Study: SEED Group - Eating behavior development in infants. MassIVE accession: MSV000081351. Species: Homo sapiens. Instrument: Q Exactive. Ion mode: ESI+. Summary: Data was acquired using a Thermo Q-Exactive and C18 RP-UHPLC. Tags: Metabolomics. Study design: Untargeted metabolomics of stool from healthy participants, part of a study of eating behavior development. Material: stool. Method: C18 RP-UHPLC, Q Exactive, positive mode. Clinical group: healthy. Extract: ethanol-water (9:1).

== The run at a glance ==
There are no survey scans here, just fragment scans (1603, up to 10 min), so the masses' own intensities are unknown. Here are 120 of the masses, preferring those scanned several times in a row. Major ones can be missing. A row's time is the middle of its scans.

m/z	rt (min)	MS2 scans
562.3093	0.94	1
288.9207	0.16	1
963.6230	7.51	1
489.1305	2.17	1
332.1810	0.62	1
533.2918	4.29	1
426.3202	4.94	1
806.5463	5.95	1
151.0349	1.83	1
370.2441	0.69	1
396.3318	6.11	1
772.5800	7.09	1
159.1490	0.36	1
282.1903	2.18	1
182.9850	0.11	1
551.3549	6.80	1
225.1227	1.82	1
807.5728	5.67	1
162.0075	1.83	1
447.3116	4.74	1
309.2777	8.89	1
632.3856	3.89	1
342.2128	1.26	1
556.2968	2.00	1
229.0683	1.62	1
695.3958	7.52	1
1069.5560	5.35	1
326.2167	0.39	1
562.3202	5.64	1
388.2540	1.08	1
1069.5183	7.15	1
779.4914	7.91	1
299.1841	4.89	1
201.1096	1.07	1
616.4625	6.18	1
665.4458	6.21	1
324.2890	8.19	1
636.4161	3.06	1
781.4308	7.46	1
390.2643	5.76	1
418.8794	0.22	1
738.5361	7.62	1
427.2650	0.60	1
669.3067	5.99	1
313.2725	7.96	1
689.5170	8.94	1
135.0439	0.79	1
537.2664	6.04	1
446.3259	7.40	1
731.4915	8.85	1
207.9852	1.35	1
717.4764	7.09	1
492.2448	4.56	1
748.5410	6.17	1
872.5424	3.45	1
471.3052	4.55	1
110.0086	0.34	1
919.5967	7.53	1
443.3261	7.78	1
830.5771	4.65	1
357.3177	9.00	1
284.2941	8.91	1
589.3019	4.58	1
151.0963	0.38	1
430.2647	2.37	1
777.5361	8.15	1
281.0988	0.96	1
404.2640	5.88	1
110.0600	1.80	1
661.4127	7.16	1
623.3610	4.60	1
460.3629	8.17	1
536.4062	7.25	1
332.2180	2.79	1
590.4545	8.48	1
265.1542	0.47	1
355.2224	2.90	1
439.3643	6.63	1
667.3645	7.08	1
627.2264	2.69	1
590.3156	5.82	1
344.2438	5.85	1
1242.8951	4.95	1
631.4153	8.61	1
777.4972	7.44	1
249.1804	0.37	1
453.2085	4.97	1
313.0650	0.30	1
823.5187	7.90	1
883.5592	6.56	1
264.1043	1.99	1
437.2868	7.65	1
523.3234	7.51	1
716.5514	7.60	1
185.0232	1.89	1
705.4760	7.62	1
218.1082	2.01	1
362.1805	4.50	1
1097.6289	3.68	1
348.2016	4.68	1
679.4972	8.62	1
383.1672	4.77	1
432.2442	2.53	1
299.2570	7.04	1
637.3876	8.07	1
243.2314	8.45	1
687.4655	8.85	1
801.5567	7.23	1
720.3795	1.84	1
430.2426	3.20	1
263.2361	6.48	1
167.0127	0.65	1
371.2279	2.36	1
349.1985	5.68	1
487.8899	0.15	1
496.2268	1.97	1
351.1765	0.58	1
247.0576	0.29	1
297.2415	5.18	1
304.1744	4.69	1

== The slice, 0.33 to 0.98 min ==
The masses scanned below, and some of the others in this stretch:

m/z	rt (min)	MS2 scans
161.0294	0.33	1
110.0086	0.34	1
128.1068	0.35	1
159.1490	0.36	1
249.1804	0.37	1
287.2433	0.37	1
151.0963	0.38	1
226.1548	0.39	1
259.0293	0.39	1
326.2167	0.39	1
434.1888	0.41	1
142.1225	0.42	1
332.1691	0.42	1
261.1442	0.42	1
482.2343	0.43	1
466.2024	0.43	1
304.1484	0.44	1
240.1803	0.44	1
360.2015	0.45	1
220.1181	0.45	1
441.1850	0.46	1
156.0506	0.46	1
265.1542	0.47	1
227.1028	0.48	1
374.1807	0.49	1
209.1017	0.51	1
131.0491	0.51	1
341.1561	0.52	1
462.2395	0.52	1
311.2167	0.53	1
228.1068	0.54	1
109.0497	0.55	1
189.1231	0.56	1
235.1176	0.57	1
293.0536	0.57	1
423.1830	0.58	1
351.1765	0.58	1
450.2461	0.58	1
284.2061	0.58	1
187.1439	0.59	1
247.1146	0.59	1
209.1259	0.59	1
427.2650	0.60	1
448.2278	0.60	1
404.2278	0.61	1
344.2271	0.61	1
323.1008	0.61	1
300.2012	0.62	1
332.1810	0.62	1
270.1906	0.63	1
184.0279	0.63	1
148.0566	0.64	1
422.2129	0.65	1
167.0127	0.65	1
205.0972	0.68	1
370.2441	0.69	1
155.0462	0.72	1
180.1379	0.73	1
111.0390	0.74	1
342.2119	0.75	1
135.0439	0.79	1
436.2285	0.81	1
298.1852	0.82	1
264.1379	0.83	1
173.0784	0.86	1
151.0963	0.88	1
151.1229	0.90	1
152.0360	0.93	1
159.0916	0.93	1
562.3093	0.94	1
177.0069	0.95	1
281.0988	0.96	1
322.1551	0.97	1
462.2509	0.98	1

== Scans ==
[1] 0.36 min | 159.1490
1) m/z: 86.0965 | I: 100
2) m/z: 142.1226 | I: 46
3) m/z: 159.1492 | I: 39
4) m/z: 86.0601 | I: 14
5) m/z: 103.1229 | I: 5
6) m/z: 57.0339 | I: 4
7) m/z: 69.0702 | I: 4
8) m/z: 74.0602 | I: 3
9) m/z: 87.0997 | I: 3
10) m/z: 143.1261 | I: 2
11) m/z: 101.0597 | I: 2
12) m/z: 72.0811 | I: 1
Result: [M+H]+, C8H18N2O, CCC(=O)NCCCCCN, C3:0 Cadaverine [level 2].
Peaks:
  159.1492: precursor
  142.1226: C8H16NO+
  103.1229: C5H15N2+
  86.0965: C5H12N+
  86.0601: C4H8NO+
  74.0602: C3H8NO+
  69.0702: C5H9+
  57.0339: C3H5O+

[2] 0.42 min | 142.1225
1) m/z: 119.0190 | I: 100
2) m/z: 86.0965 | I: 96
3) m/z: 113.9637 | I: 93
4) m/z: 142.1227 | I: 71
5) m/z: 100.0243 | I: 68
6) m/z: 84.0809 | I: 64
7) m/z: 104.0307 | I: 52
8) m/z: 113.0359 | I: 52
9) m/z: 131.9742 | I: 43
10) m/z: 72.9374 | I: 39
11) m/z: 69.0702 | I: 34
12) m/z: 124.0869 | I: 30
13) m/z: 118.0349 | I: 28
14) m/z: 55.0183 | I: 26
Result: Appears at about the same time as scan 1, and together they fit one molecule, C8H18N2O, as [M+H]+ there and [M+H-NH3]+ here. That would make the ion C8H16NO+.

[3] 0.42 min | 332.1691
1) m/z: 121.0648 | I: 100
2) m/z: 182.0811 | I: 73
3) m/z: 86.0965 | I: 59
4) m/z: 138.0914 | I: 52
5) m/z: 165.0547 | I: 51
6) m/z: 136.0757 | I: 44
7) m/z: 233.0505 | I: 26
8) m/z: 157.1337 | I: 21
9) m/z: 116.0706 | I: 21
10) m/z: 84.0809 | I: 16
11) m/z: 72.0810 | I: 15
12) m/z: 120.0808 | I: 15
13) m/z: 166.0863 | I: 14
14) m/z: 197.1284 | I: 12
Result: Fragments with one fitting formula: 157.1337 C8H17N2O+, 120.0808 C8H10N+, 116.0706 C5H10NO2+, 86.0965 C5H12N+, 84.0809 C5H10N+, 72.0810 C4H10N+. Possible markers: 120.0808 (phenylalanine immonium), 86.0965 (leucine or isoleucine immonium), 84.0809 (lysine or pipecolate immonium).

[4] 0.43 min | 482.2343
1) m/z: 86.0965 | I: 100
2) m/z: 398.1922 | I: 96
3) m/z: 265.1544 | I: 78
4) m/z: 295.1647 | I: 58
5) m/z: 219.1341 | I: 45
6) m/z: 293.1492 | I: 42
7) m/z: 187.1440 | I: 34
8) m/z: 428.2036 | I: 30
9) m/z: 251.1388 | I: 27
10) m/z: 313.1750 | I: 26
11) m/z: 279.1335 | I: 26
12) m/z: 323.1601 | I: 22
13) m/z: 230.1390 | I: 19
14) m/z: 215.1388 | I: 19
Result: Neutral losses: 3 H2O to 428.2036. Fragments with one fitting formula: 86.0965 C5H12N+. Possible markers: 86.0965 (leucine or isoleucine immonium).

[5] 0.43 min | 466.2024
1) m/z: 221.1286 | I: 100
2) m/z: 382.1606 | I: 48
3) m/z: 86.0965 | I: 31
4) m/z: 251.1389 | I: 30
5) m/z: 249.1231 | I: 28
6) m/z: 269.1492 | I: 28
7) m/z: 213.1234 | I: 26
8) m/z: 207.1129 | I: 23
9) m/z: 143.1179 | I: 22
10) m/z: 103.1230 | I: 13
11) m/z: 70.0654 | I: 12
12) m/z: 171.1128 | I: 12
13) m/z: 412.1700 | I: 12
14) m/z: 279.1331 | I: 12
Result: Best ion formula, uncertain: C18H32N3O11+. (p = 0.52).
Peaks:
  412.1700: C18H26N3O8+
  382.1606: C17H24N3O7+
  269.1492: C13H21N2O4+
  251.1389: C13H19N2O3+
  249.1231: C13H17N2O3+
  221.1286: C12H17N2O2+
  213.1234: C10H17N2O3+
  207.1129: C11H15N2O2+
  171.1128: C8H15N2O2+
  143.1179: C7H15N2O+
  103.1230: C5H15N2+
  86.0965: C5H12N+
  70.0654: C4H8N+

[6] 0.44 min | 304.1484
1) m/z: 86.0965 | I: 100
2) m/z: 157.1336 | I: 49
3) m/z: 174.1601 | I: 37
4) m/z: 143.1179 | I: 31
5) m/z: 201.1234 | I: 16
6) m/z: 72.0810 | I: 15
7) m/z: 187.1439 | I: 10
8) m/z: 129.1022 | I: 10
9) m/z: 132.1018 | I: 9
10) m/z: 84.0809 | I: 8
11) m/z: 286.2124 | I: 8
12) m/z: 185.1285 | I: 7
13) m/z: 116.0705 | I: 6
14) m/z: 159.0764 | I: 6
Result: Likely formula C12H21N3O6 ([M+H]+, ion C12H22N3O6+). (p = 0.94).
Peaks:
  201.1234: C9H17N2O3+
  187.1439: C9H19N2O2+
  185.1285: C9H17N2O2+
  174.1601: C8H20N3O+
  159.0764: C6H11N2O3+
  157.1336: C8H17N2O+
  143.1179: C7H15N2O+
  132.1018: C6H14NO2+
  129.1022: C6H13N2O+
  116.0705: C5H10NO2+
  86.0965: C5H12N+
  84.0809: C5H10N+
  72.0810: C4H10N+

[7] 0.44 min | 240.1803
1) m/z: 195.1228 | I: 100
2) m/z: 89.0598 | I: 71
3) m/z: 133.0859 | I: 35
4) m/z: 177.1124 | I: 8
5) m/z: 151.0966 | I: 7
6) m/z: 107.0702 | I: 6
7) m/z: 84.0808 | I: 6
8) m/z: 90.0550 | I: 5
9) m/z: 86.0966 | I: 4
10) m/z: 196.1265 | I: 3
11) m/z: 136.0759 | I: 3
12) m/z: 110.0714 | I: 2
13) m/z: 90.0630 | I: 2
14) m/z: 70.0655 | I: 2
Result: [M+NH4]+ of C10H22O5, probably 3,6,9,12-Tetraoxatetradecan-1-ol, CCOCCOCCOCCOCCO. (p = 0.73). Likely class: Organooxygen compounds.
Peaks:
  195.1228: C8H19O5+
  177.1124: C8H17O4+
  151.0966: C6H15O4+
  107.0702: C4H11O3+
  89.0598: C4H9O2+
Structure candidates for C10H22O5 [M+NH4]+, most likely first:
  3,6,9,12-Tetraoxatetradecan-1-ol, CCOCCOCCOCCOCCO (0.73)
  something else (0.27)

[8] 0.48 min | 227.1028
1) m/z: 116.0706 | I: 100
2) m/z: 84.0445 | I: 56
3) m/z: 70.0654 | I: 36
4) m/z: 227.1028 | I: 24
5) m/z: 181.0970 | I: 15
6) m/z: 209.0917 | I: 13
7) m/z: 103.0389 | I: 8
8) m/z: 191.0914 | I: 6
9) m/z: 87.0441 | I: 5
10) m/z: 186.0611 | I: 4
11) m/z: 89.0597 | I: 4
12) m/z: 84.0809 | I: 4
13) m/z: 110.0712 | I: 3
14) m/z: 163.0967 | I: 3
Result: [M+H]+, C10H14N2O4, C(=O)(O)C1CCCN1C(=O)C1CCC(=O)N1, PyroGlu-Pro [level 2].
Peaks:
  227.1028: precursor
  209.0917: C10H13N2O3+
  181.0970: C9H13N2O2+
  116.0706: C5H10NO2+
  84.0809: C5H10N+
  84.0445: C4H6NO+
  70.0654: C4H8N+ pyrrolinium (proline/pyrrolidine immonium)

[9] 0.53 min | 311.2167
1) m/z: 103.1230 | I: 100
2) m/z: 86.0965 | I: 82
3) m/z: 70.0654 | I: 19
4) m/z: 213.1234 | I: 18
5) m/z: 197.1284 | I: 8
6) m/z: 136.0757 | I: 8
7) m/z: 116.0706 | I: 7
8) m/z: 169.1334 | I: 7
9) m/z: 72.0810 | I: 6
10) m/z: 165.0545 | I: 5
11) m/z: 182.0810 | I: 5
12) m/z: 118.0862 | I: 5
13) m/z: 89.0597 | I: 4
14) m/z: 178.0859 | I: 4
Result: Fragments with one fitting formula: 103.1230 C5H15N2+, 86.0965 C5H12N+, 72.0810 C4H10N+, 70.0654 C4H8N+. Possible markers: 86.0965 (leucine or isoleucine immonium), 70.0654 (proline immonium).

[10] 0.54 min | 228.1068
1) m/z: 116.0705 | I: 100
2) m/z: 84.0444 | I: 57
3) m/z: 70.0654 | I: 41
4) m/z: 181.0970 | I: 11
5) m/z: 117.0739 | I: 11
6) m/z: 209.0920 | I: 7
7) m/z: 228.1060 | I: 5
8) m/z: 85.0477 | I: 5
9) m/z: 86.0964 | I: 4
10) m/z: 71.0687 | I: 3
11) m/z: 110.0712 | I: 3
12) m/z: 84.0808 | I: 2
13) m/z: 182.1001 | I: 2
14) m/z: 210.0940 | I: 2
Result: [M+H]+ of C10H14N2O4; a weak lead is PyroGlu-Pro, O=C1CCC(C(=O)N2CCCC2C(=O)O)N1 or something close to it. The selected precursor is its M+1 isotope peak. (p = 0.66)

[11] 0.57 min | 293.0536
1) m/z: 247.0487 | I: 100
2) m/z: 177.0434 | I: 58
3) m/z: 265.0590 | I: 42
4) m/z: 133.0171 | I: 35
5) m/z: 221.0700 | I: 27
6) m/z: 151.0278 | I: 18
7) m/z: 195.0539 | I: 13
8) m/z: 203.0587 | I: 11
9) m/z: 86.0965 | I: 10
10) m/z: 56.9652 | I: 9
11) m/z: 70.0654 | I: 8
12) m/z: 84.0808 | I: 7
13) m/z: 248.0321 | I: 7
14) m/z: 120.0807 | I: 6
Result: Probably not a sample metabolite as such: calcium adduct ion, CaC9H17O8+. (p = 0.74)

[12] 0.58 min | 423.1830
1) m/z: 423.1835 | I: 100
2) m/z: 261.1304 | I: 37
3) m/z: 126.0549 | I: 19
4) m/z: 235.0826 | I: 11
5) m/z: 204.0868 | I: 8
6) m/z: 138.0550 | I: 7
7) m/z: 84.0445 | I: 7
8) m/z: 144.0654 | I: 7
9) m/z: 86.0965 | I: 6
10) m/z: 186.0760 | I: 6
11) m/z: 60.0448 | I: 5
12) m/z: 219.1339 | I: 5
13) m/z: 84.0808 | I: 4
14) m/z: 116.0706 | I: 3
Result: Neutral losses: C6H10O5 to 261.1304. Fragments with one fitting formula: 144.0654 C6H10NO3+, 116.0706 C5H10NO2+, 86.0965 C5H12N+, 84.0808 C5H10N+, 84.0445 C4H6NO+, 60.0448 C2H6NO+. Possible markers: 86.0965 (leucine or isoleucine immonium), 84.0445 (glutamate or glutamine fragment).

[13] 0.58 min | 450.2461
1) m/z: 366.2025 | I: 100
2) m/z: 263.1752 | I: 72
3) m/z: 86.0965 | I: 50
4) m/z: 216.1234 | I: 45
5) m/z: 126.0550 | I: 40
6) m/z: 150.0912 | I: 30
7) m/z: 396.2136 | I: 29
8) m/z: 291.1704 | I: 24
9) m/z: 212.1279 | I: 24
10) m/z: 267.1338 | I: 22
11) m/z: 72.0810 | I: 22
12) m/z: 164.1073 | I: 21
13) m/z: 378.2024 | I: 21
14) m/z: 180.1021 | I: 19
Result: Likely formula C19H35N3O9 ([M+H]+, ion C19H36N3O9+). (p = 0.89).
Peaks:
  396.2136: C19H30N3O6+
  378.2024: C19H28N3O5+
  366.2025: C18H28N3O5+
  291.1704: C16H23N2O3+
  216.1234: C10H18NO4+
  212.1279: C11H18NO3+
  180.1021: C10H14NO2+
  164.1073: C10H14NO+
  150.0912: C9H12NO+
  126.0550: C6H8NO2+
  86.0965: C5H12N+
  72.0810: C4H10N+

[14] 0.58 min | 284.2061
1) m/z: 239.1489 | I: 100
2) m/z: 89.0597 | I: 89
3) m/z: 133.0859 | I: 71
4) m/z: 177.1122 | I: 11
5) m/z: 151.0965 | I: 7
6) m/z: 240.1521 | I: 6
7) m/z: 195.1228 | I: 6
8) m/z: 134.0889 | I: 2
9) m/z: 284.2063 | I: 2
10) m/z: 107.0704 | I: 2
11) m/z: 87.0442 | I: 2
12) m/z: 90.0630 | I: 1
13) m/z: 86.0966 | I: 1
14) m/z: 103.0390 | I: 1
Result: Tentatively 3,6,9,12,15-Pentaoxaheptadecan-1-ol, CCOCCOCCOCCOCCOCCO (C12H26O6, [M+NH4]+). (p = 0.55). Likely class: Organooxygen compounds.
Peaks:
  284.2063: precursor
  239.1489: C10H23O6+
  195.1228: C8H19O5+
  151.0965: C6H15O4+
  89.0597: C4H9O2+
Structure candidates for C12H26O6 [M+NH4]+, most likely first:
  3,6,9,12,15-Pentaoxaheptadecan-1-ol, CCOCCOCCOCCOCCOCCO (0.55)
  something else (0.45)

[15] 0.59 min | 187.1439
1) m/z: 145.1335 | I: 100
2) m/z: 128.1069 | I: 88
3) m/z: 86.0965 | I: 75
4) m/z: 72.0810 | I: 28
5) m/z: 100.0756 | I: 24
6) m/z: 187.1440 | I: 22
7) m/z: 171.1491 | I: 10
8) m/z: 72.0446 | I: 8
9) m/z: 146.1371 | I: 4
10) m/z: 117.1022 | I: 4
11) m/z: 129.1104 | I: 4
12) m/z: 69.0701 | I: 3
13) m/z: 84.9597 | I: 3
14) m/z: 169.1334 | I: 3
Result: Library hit: N-(5-acetamidopentyl)acetamide; C9H18N2O2; [M+H]+; CC(=O)NCCCCCNC(C)=O.
Peaks:
  187.1440: precursor
  169.1334: C9H17N2O+
  145.1335: C7H17N2O+
  128.1069: C7H14NO+
  100.0756: C5H10NO+
  86.0965: C5H12N+
  72.0810: C4H10N+
  72.0446: C3H6NO+
  69.0701: C5H9+

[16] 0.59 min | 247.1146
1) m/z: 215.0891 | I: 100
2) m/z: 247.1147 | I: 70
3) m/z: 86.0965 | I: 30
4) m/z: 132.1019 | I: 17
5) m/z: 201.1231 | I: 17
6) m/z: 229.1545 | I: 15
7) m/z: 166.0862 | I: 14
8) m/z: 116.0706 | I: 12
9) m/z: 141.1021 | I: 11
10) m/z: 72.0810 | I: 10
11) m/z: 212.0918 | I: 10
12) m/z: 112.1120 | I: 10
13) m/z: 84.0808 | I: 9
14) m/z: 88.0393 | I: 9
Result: Neutral losses: CH4O to 215.0891. Fragments with one fitting formula: 116.0706 C5H10NO2+, 112.1120 C7H14N+, 88.0393 C3H6NO2+, 86.0965 C5H12N+, 84.0808 C5H10N+. Possible markers: 86.0965 (leucine or isoleucine immonium).

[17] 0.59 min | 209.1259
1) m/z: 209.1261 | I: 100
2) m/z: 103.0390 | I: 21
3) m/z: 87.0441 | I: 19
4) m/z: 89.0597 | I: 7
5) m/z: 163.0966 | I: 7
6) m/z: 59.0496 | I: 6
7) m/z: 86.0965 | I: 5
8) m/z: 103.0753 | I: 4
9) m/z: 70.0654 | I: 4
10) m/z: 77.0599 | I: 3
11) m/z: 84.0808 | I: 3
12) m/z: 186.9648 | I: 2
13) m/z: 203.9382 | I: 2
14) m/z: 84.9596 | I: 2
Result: Comes out with scan 15, and together they fit one molecule, C9H18N2O2, as [M+H]+ there and [M+Na]+ here. The ion is then C9H18N2NaO2+.
Peaks:
  209.1261: precursor
  103.0753: C5H11O2+
  87.0441: C4H7O2+
  86.0965: C5H12N+
  84.0808: C5H10N+
  77.0599: C3H9O2+
  70.0654: C4H8N+
  59.0496: C3H7O+

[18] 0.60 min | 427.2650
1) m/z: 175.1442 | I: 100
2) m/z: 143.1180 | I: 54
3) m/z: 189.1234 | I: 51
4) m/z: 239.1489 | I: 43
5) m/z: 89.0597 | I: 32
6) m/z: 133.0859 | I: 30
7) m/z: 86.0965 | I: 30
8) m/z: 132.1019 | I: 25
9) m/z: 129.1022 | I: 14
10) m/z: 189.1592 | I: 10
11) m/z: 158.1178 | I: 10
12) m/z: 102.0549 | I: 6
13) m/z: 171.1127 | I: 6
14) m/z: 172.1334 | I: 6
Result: Fragments with one fitting formula: 158.1178 C8H16NO2+, 102.0549 C4H8NO2+, 89.0597 C4H9O2+, 86.0965 C5H12N+. Possible markers: 89.0597 (polyethylene glycol unit), 86.0965 (leucine or isoleucine immonium).

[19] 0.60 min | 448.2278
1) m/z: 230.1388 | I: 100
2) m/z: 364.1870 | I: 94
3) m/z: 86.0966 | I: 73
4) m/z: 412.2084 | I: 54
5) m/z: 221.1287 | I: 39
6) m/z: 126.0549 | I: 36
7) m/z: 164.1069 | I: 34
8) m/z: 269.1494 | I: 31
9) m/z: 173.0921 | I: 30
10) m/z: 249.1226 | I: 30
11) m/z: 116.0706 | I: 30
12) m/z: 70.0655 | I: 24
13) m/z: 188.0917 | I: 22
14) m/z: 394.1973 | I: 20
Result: Likely formula C19H33N3O9 ([M+H]+, ion C19H34N3O9+). A better scan would help confirm this. (p = 0.77).
Peaks:
  412.2084: C19H30N3O7+
  394.1973: C19H28N3O6+
  364.1870: C18H26N3O5+
  269.1494: C13H21N2O4+
  230.1388: C11H20NO4+
  221.1287: C12H17N2O2+
  188.0917: C8H14NO4+
  173.0921: C7H13N2O3+
  164.1069: C10H14NO+
  126.0549: C6H8NO2+
  116.0706: C5H10NO2+
  86.0966: C5H12N+
  70.0655: C4H8N+
Structure candidates for C19H33N3O9 [M+H]+, most likely first:
  CC(NC(=O)C(NCC(=O)C(O)C(O)C(O)CO)C(C)C)C(=O)N1CCCC1C(=O)O (in silico) (0.13)
  something else (0.87)

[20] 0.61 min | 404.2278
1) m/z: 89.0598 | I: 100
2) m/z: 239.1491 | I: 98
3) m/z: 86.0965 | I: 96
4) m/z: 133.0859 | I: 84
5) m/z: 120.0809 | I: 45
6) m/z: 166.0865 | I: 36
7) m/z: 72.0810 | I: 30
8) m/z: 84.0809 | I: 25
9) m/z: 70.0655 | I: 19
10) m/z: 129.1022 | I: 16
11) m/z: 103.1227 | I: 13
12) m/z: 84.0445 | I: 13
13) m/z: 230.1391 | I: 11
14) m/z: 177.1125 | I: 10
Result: Fragments with one fitting formula: 120.0809 C8H10N+, 103.1227 C5H15N2+, 89.0598 C4H9O2+, 86.0965 C5H12N+, 84.0809 C5H10N+, 84.0445 C4H6NO+, 72.0810 C4H10N+, 70.0655 C4H8N+. Possible markers: 120.0809 (phenylalanine immonium), 89.0598 (polyethylene glycol unit), 86.0965 (leucine or isoleucine immonium).

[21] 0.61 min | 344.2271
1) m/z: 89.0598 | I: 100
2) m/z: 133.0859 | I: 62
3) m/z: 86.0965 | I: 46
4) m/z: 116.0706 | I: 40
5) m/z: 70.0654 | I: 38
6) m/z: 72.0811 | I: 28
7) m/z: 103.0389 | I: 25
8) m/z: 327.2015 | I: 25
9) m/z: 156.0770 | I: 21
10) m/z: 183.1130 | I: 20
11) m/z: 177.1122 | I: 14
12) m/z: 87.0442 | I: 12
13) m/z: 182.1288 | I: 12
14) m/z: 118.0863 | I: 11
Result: Best ion formula, uncertain: C14H34NO8+. (p = 0.82).
Peaks:
  327.2015: C14H31O8+
  177.1122: C8H17O4+
  103.0389: C4H7O3+
  89.0598: C4H9O2+
  87.0442: C4H7O2+

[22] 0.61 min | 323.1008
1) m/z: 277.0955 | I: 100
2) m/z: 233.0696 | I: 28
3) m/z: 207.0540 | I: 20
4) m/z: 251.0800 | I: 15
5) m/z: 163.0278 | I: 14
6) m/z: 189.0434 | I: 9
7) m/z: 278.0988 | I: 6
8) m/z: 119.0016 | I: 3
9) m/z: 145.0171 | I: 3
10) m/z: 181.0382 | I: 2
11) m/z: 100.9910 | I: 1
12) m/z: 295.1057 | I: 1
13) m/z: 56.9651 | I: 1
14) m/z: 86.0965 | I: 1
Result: Likely metal adduct ion. (p = 0.51)

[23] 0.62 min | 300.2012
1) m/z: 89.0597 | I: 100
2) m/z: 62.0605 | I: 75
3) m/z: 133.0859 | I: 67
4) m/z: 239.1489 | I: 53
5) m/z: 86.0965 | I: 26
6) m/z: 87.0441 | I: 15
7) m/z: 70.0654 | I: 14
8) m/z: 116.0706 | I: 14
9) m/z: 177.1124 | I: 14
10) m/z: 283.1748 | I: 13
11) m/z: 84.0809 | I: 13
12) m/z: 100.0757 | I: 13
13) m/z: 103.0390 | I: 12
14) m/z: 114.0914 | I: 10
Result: Best ion formula, uncertain: C12H30NO7+. (p = 0.88).
Peaks:
  283.1748: C12H27O7+
  239.1489: C10H23O6+
  103.0390: C4H7O3+
  89.0597: C4H9O2+
  87.0441: C4H7O2+

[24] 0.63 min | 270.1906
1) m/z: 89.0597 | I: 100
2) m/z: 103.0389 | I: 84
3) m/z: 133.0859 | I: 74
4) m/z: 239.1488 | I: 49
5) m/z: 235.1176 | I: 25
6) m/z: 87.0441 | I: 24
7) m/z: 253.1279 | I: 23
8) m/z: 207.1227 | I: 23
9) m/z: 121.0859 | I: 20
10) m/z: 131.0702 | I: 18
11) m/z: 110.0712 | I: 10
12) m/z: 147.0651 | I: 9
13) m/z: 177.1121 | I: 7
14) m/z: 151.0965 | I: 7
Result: Best ion formula, uncertain: C12H24N5O2+. A better scan would help confirm this.

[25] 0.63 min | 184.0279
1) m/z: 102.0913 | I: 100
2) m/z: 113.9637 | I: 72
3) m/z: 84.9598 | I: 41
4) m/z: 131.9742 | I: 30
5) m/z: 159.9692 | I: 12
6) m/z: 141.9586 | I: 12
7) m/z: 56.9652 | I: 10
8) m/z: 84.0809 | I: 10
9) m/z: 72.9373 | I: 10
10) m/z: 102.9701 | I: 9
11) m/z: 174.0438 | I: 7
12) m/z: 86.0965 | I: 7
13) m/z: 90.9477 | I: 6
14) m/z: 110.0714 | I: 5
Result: Likely inorganic or metal-containing ion. A better scan would help confirm this. (p = 0.78)

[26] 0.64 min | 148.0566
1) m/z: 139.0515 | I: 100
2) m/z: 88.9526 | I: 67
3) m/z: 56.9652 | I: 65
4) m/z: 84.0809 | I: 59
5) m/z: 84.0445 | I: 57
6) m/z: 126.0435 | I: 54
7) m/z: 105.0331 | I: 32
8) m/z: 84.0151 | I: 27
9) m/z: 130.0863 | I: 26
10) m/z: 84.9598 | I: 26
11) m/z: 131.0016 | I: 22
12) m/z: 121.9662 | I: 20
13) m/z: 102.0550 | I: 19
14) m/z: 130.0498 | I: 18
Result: No confident match or formula.

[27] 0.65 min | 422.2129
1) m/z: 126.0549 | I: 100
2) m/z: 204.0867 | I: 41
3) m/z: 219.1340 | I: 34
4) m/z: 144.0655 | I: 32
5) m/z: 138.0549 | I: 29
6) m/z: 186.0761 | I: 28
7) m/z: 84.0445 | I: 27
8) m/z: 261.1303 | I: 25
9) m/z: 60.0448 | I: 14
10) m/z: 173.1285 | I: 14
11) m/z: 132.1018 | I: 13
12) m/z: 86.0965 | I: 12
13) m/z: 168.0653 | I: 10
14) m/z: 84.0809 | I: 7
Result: Likely formula C17H31N3O9 ([M+H]+, ion C17H32N3O9+). (p = 0.97).
Peaks:
  219.1340: C9H19N2O4+
  204.0867: C8H14NO5+
  186.0761: C8H12NO4+
  173.1285: C8H17N2O2+
  168.0653: C8H10NO3+
  144.0655: C6H10NO3+
  138.0549: C7H8NO2+
  132.1018: C6H14NO2+
  126.0549: C6H8NO2+
  86.0965: C5H12N+
  84.0809: C5H10N+
  84.0445: C4H6NO+
  60.0448: C2H6NO+
Structure candidates for C17H31N3O9 [M+H]+, most likely first:
  CC(=O)NC1C(OCC(N)C(=O)NC(CC(C)C)C(=O)O)OC(CO)C(O)C1O (in silico) (0.07)
  CCC(C)C(NC(=O)C(N)COC1OC(CO)C(O)C(O)C1NC(C)=O)C(=O)O (in silico) (0.07)
  something else (0.86)

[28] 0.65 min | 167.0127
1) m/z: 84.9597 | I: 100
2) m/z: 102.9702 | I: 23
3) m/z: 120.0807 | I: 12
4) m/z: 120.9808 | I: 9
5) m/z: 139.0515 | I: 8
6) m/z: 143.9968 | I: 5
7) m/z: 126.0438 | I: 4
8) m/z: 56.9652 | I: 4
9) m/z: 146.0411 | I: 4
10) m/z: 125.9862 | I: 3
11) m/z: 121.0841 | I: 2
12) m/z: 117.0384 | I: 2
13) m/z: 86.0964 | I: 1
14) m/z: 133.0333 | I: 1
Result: Likely inorganic or metal-containing ion. (p = 0.80)

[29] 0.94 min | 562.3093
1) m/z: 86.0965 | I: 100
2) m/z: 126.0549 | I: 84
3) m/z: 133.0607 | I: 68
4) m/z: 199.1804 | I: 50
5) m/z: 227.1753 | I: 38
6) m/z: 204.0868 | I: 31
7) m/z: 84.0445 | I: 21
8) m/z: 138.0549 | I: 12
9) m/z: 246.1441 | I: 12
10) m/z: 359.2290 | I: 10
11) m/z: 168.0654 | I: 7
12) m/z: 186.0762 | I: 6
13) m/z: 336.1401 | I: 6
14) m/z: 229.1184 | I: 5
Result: Fragments with one fitting formula: 86.0965 C5H12N+, 84.0445 C4H6NO+. Possible markers: 86.0965 (leucine or isoleucine immonium), 84.0445 (glutamate or glutamine fragment).

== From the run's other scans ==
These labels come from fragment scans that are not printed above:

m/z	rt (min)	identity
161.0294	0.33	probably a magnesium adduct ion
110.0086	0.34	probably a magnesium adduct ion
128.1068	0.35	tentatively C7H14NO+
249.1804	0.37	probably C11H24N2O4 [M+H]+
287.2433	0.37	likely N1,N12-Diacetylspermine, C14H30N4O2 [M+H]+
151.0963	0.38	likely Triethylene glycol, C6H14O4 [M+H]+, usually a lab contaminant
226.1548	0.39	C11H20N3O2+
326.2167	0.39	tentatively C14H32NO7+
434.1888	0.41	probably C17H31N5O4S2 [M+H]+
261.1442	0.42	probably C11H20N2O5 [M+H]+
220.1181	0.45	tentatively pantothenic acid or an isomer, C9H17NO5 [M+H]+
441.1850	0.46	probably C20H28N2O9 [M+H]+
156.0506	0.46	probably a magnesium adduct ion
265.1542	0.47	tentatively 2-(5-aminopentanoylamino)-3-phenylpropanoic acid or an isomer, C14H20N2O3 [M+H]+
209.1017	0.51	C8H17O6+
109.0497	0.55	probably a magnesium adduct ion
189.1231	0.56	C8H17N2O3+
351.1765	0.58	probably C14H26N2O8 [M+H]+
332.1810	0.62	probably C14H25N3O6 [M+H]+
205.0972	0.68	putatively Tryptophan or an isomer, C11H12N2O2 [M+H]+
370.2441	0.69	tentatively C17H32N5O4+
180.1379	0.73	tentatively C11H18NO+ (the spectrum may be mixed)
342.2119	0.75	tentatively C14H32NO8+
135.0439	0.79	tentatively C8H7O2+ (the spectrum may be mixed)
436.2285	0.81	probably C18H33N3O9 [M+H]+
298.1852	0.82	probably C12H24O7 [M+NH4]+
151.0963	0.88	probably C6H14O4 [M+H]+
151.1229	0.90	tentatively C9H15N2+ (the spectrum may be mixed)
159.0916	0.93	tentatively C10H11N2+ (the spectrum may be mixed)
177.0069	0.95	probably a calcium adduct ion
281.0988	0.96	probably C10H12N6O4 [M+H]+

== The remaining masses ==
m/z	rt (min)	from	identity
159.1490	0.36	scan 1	putatively C3:0 Cadaverine, C8H18N2O [M+H]+
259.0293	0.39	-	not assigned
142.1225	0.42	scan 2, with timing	probably [M+H-NH3]+ of the molecule that gives 159.1490 (putatively C3:0 Cadaverine)
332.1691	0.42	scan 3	not assigned
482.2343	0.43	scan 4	not assigned
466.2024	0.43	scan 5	tentatively C18H32N3O11+
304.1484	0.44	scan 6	probably C12H21N3O6 [M+H]+
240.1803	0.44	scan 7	likely 3,6,9,12-Tetraoxatetradecan-1-ol, C10H22O5 [M+NH4]+, usually a lab contaminant
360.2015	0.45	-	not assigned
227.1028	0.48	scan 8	putatively PyroGlu-Pro, C10H14N2O4 [M+H]+
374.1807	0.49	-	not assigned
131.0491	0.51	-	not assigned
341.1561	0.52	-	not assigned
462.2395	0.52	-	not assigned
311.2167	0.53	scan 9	not assigned
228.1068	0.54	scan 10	perhaps an isotope peak of C10H15N2O4+
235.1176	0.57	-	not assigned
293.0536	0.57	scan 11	probably a calcium adduct ion
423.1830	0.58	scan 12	not assigned
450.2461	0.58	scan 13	probably C19H35N3O9 [M+H]+
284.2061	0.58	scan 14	tentatively 3,6,9,12,15-Pentaoxaheptadecan-1-ol, C12H26O6 [M+NH4]+, usually a lab contaminant
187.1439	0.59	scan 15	putatively N-(5-acetamidopentyl)acetamide, C9H18N2O2 [M+H]+
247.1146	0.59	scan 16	not assigned
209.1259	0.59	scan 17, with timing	probably [M+Na]+ of the molecule that gives 187.1439 (putatively N-(5-acetamidopentyl)acetamide)
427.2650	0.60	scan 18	not assigned
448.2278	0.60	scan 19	probably C19H33N3O9 [M+H]+
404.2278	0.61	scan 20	not assigned
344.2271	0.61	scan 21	tentatively C14H34NO8+
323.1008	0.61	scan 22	probably a metal adduct ion
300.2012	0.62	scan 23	tentatively C12H30NO7+
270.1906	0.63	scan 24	tentatively C12H24N5O2+
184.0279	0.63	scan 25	probably an inorganic or metal-containing ion
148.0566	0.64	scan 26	not assigned
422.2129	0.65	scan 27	probably C17H31N3O9 [M+H]+
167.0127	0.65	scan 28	probably an inorganic or metal-containing ion
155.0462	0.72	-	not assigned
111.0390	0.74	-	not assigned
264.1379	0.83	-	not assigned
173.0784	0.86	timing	probably [M+Na]+ of the molecule that gives 151.0963 (C6H14O4)
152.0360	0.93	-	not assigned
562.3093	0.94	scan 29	not assigned
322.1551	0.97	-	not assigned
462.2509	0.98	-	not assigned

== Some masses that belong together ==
- At 0.36 min, 2 masses probably come from one molecule, putatively C3:0 Cadaverine (C8H18N2O): 159.1490 [M+H]+ and 142.1225 [M+H-NH3]+.
- At 0.59 min, 2 masses probably come from one molecule, putatively N-(5-acetamidopentyl)acetamide (C9H18N2O2): 187.1439 [M+H]+ and 209.1259 [M+Na]+.
- At 0.88 min, 2 masses probably come from one molecule, C6H14O4: 151.0963 [M+H]+ and 173.0784 [M+Na]+.